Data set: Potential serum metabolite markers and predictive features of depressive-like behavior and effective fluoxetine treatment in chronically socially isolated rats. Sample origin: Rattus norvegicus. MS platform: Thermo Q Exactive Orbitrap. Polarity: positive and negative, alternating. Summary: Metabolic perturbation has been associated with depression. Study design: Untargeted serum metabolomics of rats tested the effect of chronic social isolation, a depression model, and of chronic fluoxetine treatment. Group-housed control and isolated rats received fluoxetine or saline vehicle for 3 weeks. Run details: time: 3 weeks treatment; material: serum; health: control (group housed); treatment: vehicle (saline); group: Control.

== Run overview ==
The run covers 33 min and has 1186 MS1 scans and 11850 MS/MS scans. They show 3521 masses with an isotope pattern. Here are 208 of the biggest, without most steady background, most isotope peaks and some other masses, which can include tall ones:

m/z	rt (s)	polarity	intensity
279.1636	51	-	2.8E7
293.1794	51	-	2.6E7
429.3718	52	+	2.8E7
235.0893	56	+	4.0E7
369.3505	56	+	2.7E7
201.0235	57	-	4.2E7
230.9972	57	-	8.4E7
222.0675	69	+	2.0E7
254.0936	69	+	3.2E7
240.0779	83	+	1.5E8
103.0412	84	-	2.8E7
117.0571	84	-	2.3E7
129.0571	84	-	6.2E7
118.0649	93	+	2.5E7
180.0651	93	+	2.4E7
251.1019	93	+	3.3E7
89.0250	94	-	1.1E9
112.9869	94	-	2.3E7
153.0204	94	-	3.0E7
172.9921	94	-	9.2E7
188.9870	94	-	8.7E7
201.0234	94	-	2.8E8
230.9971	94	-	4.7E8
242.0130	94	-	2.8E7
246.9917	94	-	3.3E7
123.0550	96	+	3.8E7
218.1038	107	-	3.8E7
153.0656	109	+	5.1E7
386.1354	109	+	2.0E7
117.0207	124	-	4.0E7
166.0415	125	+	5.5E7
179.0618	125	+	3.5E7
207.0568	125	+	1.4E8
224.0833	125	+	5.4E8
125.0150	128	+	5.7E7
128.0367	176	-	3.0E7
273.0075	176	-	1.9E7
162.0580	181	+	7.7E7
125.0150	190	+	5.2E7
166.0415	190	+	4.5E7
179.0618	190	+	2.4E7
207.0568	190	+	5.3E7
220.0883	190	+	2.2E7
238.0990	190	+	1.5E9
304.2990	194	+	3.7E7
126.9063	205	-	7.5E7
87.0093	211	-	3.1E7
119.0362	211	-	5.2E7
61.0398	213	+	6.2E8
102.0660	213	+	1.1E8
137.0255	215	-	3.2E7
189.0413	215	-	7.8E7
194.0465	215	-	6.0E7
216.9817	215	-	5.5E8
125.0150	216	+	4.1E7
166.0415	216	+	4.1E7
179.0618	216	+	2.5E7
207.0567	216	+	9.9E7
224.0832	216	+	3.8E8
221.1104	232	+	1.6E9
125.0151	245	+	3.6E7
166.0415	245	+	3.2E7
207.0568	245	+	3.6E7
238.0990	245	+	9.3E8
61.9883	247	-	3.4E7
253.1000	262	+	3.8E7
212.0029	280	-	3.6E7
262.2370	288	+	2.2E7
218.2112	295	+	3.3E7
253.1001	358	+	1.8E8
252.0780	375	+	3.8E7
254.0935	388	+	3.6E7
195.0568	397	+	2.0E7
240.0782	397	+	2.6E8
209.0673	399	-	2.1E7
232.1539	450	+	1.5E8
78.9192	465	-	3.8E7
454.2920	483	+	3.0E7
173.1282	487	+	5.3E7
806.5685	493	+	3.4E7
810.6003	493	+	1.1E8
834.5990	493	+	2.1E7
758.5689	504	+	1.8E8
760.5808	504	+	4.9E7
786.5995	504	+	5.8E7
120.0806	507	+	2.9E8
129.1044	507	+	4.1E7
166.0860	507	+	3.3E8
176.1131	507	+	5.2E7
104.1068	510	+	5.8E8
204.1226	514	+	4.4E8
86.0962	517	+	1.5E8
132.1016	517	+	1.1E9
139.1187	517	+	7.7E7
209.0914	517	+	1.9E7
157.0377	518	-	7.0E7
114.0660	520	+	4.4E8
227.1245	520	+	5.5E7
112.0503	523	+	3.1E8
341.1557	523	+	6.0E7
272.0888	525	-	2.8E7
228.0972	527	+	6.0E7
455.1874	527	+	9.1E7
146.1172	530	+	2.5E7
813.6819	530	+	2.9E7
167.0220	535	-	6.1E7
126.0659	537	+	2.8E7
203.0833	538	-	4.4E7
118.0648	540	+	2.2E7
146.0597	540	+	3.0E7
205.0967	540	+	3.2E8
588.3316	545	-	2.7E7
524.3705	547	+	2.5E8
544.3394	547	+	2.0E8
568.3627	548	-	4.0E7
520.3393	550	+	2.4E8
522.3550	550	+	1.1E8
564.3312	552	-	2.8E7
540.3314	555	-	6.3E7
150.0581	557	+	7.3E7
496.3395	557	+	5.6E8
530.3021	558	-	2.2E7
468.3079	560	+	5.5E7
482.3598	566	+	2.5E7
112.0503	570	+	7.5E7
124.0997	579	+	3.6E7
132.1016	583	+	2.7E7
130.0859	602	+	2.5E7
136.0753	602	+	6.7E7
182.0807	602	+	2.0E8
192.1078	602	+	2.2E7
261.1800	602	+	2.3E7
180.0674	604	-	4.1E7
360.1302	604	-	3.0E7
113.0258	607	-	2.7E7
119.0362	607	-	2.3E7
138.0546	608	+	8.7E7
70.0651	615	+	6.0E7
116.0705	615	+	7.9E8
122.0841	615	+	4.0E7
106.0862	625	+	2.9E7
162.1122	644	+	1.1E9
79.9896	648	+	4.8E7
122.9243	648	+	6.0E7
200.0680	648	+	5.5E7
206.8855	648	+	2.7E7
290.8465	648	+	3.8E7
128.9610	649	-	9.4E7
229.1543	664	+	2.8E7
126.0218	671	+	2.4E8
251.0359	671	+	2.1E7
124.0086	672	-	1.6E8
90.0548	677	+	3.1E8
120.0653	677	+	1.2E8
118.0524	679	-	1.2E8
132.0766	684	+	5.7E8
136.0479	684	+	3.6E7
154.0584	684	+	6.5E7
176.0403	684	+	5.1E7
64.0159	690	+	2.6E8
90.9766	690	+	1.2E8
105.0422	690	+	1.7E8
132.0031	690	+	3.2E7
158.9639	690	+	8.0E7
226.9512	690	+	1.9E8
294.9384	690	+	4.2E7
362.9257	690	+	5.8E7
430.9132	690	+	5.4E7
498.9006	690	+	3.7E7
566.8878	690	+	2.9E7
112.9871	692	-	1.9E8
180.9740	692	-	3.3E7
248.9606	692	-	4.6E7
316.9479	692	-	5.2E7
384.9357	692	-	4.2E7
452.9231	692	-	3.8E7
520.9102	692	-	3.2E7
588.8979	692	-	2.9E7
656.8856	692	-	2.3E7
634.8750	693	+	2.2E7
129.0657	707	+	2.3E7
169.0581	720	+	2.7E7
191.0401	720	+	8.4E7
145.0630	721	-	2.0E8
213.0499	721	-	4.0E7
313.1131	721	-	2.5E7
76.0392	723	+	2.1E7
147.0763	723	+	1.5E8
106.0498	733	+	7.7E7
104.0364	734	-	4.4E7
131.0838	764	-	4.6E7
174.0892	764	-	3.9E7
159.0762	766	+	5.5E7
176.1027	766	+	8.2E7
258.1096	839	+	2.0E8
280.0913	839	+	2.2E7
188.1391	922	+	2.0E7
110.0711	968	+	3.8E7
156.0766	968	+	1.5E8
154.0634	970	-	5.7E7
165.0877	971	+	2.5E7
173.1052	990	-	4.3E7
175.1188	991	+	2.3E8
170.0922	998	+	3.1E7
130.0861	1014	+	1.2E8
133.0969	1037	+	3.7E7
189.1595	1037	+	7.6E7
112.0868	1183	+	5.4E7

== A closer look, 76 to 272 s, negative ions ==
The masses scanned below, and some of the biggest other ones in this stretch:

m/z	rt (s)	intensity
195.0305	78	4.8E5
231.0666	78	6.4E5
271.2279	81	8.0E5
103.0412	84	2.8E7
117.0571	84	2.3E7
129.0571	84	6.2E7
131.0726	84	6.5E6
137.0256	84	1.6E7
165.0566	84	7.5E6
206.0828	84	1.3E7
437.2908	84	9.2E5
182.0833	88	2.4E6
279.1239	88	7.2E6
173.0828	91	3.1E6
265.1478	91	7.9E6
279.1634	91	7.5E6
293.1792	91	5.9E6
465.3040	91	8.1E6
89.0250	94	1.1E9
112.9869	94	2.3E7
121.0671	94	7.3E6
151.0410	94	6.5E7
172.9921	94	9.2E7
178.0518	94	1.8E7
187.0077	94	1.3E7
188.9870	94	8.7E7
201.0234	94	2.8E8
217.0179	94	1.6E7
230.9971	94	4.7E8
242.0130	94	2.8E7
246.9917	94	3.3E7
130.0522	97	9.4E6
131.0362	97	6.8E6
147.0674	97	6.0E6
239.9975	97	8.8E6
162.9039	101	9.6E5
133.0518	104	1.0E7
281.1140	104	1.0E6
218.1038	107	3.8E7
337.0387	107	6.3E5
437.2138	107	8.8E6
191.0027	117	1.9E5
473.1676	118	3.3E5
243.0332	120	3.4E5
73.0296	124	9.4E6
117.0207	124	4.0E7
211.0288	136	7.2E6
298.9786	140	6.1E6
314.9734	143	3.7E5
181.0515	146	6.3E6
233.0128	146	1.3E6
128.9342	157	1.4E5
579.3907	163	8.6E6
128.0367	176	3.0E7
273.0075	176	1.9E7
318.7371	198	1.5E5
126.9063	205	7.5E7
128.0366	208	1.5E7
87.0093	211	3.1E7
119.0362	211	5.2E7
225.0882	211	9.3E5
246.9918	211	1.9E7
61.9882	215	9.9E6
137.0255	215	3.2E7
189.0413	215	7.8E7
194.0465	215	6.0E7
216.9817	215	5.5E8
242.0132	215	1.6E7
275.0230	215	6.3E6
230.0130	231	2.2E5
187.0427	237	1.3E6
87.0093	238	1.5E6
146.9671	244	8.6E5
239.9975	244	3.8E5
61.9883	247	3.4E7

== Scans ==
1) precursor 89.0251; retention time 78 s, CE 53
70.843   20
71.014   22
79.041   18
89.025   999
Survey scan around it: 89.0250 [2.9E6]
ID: Likely formula C3H6O3 ([M-H]-, ion C3H5O3-).

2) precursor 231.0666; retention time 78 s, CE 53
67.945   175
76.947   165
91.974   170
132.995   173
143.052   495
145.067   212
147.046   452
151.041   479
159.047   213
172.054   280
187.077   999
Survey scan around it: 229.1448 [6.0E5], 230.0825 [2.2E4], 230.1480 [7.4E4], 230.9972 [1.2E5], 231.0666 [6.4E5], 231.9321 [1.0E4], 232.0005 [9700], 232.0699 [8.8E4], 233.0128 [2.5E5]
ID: Neutral losses: CO2 to 187.077, C3H2O3 to 145.067.

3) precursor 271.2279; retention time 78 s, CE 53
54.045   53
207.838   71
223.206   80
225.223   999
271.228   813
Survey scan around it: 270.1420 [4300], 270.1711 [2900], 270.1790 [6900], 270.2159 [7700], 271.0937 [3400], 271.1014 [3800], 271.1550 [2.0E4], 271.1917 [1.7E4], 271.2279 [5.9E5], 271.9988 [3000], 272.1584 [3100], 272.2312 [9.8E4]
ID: Ion formula C16H31O3-; adduct and structure open. Estimated probability 1.00. Class: Fatty Acyls.
Peak formulas, by exact mass:
271.228: C16H31O3- (precursor)
225.223: C15H29O- loss of CH2O2

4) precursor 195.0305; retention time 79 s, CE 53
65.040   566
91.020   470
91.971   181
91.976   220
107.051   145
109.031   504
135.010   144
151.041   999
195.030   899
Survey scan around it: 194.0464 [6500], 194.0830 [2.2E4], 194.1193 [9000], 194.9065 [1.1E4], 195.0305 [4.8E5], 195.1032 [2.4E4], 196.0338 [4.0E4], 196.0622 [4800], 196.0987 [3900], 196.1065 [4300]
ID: Ion formula C9H7O5-; adduct and structure open. Estimated probability 0.91.
Peak formulas, by exact mass:
195.030: C9H7O5- (precursor)
151.041: C8H7O3- loss of CO2
107.051: C7H7O- loss of C2O4
65.040: C5H5- loss of C4H2O5

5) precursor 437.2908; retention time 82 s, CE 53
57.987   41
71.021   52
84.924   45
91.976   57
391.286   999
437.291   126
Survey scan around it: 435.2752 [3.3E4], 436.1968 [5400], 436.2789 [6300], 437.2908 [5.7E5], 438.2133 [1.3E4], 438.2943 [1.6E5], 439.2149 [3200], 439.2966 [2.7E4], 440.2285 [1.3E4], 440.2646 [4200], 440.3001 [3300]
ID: Ion formula C25H41O6-; adduct and structure open. Estimated probability 1.00.
Peak formulas, by exact mass:
437.291: C25H41O6- (precursor)
391.286: C24H39O4- loss of CH2O2

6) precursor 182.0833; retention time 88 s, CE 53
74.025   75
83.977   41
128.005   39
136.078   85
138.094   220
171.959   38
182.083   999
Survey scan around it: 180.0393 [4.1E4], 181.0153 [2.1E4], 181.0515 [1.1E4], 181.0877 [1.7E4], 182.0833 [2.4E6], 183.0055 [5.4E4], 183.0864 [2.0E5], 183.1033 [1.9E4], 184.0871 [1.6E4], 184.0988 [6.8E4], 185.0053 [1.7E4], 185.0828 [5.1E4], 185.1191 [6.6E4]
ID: Ion formula C9H12NO3-; adduct and structure open. Estimated probability 0.91.
Peak formulas, by exact mass:
182.083: C9H12NO3- (precursor)
138.094: C8H12NO- loss of CO2
136.078: C8H10NO- loss of CH2O2
74.025: C2H4NO2- loss of C7H8O

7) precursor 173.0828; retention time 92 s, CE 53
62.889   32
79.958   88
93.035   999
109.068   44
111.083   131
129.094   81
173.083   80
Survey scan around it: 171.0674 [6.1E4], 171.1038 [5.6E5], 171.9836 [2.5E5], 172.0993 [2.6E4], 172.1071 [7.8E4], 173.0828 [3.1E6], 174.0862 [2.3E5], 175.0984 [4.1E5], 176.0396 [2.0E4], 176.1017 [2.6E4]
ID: Likely formula C8H14O4 ([M-H]-, ion C8H13O4-). Estimated probability 0.75.
Peak formulas, by exact mass:
173.083: C8H13O4- (precursor)
93.035: C6H5O-

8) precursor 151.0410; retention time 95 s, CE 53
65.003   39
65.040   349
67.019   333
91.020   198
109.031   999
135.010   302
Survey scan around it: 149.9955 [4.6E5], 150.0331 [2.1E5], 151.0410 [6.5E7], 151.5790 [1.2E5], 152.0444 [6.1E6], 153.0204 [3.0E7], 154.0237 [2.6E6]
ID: Ion formula C8H7O3-; adduct and structure open. Estimated probability 0.92.
Peak formulas, by exact mass:
109.031: C6H5O2- loss of C2H2O
67.019: C4H3O- loss of C4H4O2
65.040: C5H5- loss of C3H2O3

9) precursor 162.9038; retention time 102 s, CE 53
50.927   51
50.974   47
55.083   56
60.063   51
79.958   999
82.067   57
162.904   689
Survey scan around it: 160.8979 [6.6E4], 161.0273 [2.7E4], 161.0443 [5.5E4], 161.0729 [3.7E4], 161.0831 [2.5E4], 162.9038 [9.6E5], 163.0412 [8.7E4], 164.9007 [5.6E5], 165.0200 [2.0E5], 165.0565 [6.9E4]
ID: Reads as inorganic or metal-containing ion. Estimated probability 0.65.

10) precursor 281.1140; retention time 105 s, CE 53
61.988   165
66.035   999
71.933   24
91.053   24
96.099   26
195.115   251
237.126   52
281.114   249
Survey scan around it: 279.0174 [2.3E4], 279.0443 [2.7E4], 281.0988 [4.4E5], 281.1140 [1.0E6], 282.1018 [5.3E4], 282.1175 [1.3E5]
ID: Formula only (level 4): ion C13H17N2O5-; adduct uncertain.
Peak formulas, by exact mass:
281.114: C13H17N2O5- (precursor)
237.126: C12H17N2O3- loss of CO2
195.115: C10H15N2O2- loss of C3H2O3
66.035: C4H4N-

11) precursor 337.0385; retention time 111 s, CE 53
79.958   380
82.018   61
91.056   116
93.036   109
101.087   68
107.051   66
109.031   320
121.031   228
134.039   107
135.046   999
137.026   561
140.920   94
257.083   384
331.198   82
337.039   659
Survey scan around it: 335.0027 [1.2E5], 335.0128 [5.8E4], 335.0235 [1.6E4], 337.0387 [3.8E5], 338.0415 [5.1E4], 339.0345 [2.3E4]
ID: Likely formula C15H14O7S ([M-H]-, ion C15H13O7S-). Estimated probability 0.93.
Peak formulas, by exact mass:
337.039: C15H13O7S- (precursor)
257.083: C15H13O4- loss of SO3
137.026: C7H5O3-
135.046: C8H7O2-
134.039: C8H6O2-•
109.031: C6H5O2-
107.051: C7H7O-
93.036: C6H5O-
91.056: C7H7-

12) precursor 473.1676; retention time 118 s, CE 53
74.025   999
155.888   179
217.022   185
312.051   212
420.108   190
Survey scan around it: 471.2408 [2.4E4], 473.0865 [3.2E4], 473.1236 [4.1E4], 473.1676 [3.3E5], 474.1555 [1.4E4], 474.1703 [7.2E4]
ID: Formula candidates: C22H25N4O8-, score 0.13.

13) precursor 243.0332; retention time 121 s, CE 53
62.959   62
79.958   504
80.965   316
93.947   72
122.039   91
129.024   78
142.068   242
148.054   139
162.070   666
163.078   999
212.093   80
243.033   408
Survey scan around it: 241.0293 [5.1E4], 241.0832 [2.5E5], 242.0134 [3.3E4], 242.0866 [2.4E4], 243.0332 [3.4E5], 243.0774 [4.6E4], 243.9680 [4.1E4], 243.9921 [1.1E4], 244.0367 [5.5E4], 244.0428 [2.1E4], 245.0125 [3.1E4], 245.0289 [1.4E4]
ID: Likely formula C10H12O5S ([M-H]-, ion C10H11O5S-). Estimated probability 0.98.
Peak formulas, by exact mass:
243.033: C10H11O5S- (precursor)
163.078: C10H11O2- loss of SO3
162.070: C10H10O2-•
148.054: C9H8O2-•
80.965: HO3S- loss of C10H10O2

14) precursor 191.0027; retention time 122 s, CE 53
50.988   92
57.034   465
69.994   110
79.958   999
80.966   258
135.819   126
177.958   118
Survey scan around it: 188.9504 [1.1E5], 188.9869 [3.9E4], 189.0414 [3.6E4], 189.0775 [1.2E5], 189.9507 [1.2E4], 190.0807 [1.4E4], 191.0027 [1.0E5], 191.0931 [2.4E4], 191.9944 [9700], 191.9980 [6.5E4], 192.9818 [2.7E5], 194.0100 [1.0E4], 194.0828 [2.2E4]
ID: Reads as inorganic or metal-containing ion. Estimated probability 0.65.

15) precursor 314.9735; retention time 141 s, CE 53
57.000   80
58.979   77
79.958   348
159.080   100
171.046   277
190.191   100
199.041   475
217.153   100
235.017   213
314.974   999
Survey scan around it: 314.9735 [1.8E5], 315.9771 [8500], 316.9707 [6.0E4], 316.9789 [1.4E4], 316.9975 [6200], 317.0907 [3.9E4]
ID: Ion formula probably C12H8ClO6S-. Estimated probability 0.65.
Peak formulas, by exact mass:
314.974: C12H8ClO6S- (precursor)
235.017: C12H8ClO3- loss of SO3
199.041: C12H7O3- loss of HClO3S
171.046: C11H7O2- loss of CHClO4S

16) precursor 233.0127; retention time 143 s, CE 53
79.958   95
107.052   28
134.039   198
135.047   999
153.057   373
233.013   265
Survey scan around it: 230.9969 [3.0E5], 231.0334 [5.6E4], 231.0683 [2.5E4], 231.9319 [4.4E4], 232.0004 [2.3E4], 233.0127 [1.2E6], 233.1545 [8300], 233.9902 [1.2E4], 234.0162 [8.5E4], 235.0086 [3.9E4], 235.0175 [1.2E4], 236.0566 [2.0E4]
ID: Likely formula C8H10O6S ([M-H]-, ion C8H9O6S-). Estimated probability 0.98.
Peak formulas, by exact mass:
233.013: C8H9O6S- (precursor)
153.057: C8H9O3- loss of SO3
135.047: C8H7O2- loss of H2O4S
134.039: C8H6O2-•
Candidates for C8H10O6S [M-H]-, with the chance of each:
0.13 CC(O)c1ccc(O)c(OS(=O)(=O)O)c1 (in silico)
0.04 CC(O)c1ccc(OS(=O)(=O)O)c(O)c1 (in silico)
0.83 something else

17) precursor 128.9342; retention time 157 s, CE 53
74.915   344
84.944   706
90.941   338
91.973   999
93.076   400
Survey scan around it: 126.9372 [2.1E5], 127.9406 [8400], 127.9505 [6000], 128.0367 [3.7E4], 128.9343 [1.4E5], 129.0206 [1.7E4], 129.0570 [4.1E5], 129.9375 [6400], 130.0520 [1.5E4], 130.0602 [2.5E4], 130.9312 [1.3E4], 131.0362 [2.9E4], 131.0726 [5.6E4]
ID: Reads as inorganic or metal-containing ion. Estimated probability 0.65. The spectrum may be mixed.

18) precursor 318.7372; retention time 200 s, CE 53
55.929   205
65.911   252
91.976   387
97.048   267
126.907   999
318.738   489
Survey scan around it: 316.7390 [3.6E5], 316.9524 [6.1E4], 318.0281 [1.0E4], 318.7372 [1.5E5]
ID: Reads as inorganic or metal-containing ion. Estimated probability 0.65.

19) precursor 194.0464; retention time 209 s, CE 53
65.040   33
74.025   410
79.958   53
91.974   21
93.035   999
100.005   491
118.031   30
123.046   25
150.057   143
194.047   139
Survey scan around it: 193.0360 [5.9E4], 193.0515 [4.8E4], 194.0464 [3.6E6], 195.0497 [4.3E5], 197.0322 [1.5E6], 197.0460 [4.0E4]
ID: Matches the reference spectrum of 4-Hydroxyhippuric acid. Formula C9H9NO4, ion [M-H]-, structure c1(O)ccc(C(=O)NCC(=O)O)cc1.
Peak formulas, by exact mass:
194.047: C9H8NO4- (precursor)
150.057: C8H8NO2- loss of CO2
123.046: C7H7O2- loss of C2HNO2
100.005: C3H2NO3- loss of C6H6O
93.035: C6H5O- loss of C3H3NO3
74.025: C2H4NO2- glycinate
65.040: C5H5- loss of C4H3NO4

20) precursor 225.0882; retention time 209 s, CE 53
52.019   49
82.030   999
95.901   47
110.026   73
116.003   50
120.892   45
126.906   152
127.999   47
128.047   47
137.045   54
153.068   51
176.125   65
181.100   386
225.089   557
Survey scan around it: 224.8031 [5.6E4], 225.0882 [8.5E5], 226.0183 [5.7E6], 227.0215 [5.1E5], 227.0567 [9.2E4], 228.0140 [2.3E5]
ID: Likely formula C10H14N2O4 ([M-H]-, ion C10H13N2O4-). Estimated probability 0.91. Class: Carboxylic acids and derivatives.
Peak formulas, by exact mass:
225.089: C10H13N2O4- (precursor)
181.100: C9H13N2O2- loss of CO2
153.068: C7H9N2O2- loss of C3H4O2
127.999: C4H2NO4- loss of C6H11N
82.030: C4H4NO- loss of C6H9NO3
52.019: C3H2N- loss of C7H11NO4
Candidates for C10H14N2O4 [M-H]-, with the chance of each:
0.45 PyroGlu-Pro, O=C1CCC(C(=O)N2CCCC2C(=O)O)N1
0.09 O=C(O)C1CCC(=O)N1C(=O)C1CCCN1
0.05 CC1NC(C(=O)N2CCCC2C(=O)O)=CO1
0.04 Cc1ocnc1C(=O)NC(C(=O)O)C(C)C
0.04 Cc1coc(C(=O)NC(C(=O)O)C(C)C)n1
0.33 something else

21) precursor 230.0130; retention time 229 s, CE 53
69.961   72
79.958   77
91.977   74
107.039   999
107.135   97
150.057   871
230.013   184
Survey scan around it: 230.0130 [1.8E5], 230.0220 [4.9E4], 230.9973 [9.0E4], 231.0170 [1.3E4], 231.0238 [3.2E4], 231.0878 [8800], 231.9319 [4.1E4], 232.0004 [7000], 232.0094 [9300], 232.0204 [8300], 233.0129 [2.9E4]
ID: [M-H]- of C8H9NO5S: Paracetamol sulfate, CC(=O)Nc1ccc(OS(=O)(=O)O)cc1. Estimated probability 0.93. Class: Organic sulfuric acids and derivatives.
Peak formulas, by exact mass:
230.013: C8H8NO5S- (precursor)
150.057: C8H8NO2- loss of SO3
107.039: C6H5NO-•
Candidates for C8H9NO5S [M-H]-, with the chance of each:
0.93 Paracetamol sulfate, CC(=O)Nc1ccc(OS(=O)(=O)O)cc1
0.07 something else

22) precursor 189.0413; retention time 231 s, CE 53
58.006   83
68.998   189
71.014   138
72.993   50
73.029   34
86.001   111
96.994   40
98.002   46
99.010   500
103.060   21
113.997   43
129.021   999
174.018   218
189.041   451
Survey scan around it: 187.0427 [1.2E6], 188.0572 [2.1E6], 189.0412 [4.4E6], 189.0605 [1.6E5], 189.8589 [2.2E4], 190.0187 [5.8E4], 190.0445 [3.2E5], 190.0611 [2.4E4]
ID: Ion formula C7H9O6-; adduct and structure open. Estimated probability 0.91.
Peak formulas, by exact mass:
189.041: C7H9O6- (precursor)
174.018: C6H6O6-•
129.021: C5H5O4- loss of C2H4O2
99.010: C4H3O3- loss of C3H6O3
72.993: C2HO3- loss of C5H8O3
71.014: C3H3O2- loss of C4H6O4
68.998: C3HO2- loss of C4H8O4

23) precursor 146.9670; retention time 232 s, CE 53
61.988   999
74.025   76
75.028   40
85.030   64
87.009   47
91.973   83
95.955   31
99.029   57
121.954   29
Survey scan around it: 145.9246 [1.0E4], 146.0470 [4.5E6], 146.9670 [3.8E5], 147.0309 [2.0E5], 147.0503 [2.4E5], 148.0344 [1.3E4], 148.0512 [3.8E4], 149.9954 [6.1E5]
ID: Unassigned. The spectrum may be mixed.

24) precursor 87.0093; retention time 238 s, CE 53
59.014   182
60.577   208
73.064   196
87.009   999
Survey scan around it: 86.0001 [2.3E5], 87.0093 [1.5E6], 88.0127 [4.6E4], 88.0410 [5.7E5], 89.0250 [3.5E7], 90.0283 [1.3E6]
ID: Ion formula probably C3H3O3-.

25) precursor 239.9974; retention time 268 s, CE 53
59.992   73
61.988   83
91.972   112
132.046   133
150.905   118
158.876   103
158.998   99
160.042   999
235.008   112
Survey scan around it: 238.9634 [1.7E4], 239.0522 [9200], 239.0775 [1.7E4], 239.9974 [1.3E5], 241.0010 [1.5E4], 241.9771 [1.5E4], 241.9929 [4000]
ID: Ion formula probably C9H6NO5S-. This scan alone may not settle the call. Estimated probability 0.73.
Peak formulas, by exact mass:
160.042: C9H6NO2- loss of SO3
132.046: C8H6NO- loss of CO4S
59.992: CH2NS- loss of C8H4O5

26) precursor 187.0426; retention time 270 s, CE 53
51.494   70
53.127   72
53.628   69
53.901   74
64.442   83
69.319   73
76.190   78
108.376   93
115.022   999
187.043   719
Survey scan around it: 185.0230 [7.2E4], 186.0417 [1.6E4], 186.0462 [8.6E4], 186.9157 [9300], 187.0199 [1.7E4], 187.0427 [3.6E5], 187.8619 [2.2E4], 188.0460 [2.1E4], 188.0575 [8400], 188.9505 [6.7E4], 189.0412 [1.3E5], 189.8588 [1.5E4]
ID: Ion formula probably C8H11O3S-. This scan alone may not settle the call. Estimated probability 0.72.
Peak formulas, by exact mass:
187.043: C8H11O3S- (precursor)
115.022: C5H7OS- loss of C3H4O2

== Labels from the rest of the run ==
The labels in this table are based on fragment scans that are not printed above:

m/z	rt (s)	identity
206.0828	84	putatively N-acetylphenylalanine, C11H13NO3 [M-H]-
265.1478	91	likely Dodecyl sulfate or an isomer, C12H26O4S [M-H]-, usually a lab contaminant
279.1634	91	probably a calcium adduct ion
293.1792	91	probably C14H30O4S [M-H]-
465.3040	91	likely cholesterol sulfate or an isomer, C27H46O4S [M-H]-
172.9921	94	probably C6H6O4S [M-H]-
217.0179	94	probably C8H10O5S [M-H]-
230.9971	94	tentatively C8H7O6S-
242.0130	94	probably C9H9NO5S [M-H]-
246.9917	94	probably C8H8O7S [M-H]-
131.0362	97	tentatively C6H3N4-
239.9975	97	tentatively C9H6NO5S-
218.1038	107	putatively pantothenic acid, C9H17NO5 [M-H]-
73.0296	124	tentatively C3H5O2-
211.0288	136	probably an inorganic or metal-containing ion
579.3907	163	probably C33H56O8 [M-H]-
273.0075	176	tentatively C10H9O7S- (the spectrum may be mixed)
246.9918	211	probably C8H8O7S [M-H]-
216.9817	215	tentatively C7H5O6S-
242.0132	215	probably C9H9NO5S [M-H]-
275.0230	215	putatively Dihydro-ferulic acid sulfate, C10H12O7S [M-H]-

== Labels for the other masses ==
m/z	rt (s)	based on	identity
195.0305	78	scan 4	C9H7O5-
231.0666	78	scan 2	unknown
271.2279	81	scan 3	C16H31O3-
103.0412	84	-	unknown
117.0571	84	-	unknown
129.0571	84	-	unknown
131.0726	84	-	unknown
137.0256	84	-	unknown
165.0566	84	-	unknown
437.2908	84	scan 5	C25H41O6-
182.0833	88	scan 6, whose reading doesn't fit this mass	unknown
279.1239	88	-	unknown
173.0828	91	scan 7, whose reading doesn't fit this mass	unknown
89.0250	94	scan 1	probably C3H6O3 [M-H]-
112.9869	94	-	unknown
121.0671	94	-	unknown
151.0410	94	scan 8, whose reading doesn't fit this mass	unknown
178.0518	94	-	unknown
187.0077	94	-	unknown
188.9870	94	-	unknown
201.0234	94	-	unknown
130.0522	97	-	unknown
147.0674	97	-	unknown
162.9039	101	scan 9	probably an inorganic or metal-containing ion
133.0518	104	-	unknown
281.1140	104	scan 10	C13H17N2O5-
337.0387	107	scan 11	probably C15H14O7S [M-H]-
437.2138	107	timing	probably [2M-H]- of the molecule that gives 218.1038 (putatively pantothenic acid)
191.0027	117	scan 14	probably an inorganic or metal-containing ion
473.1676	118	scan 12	unknown
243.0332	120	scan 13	probably C10H12O5S [M-H]-
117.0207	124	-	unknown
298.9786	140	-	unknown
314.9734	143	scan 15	tentatively C12H8ClO6S-
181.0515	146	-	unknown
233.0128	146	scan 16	probably C8H10O6S [M-H]-
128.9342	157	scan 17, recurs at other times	probably an inorganic or metal-containing ion (perhaps background, or a peak's tail)
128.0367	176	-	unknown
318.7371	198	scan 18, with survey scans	probably an isotope peak of 316.7389
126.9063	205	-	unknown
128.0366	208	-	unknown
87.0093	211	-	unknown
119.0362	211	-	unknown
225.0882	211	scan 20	probably C10H14N2O4 [M-H]-
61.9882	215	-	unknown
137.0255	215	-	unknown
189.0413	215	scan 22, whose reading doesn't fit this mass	unknown
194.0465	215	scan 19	putatively 4-Hydroxyhippuric acid, C9H9NO4 [M-H]-
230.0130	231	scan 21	Paracetamol sulfate, C8H9NO5S [M-H]-
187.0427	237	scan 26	tentatively C8H11O3S-
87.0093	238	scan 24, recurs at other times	tentatively C3H3O3- (perhaps background, or a peak's tail)
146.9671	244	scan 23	unknown
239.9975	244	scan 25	tentatively C9H6NO5S-
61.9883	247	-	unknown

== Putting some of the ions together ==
- At 107 s, 2 masses probably come from one molecule, putatively pantothenic acid (C9H17NO5): 218.1038 [M-H]- and 437.2138 [2M-H]-.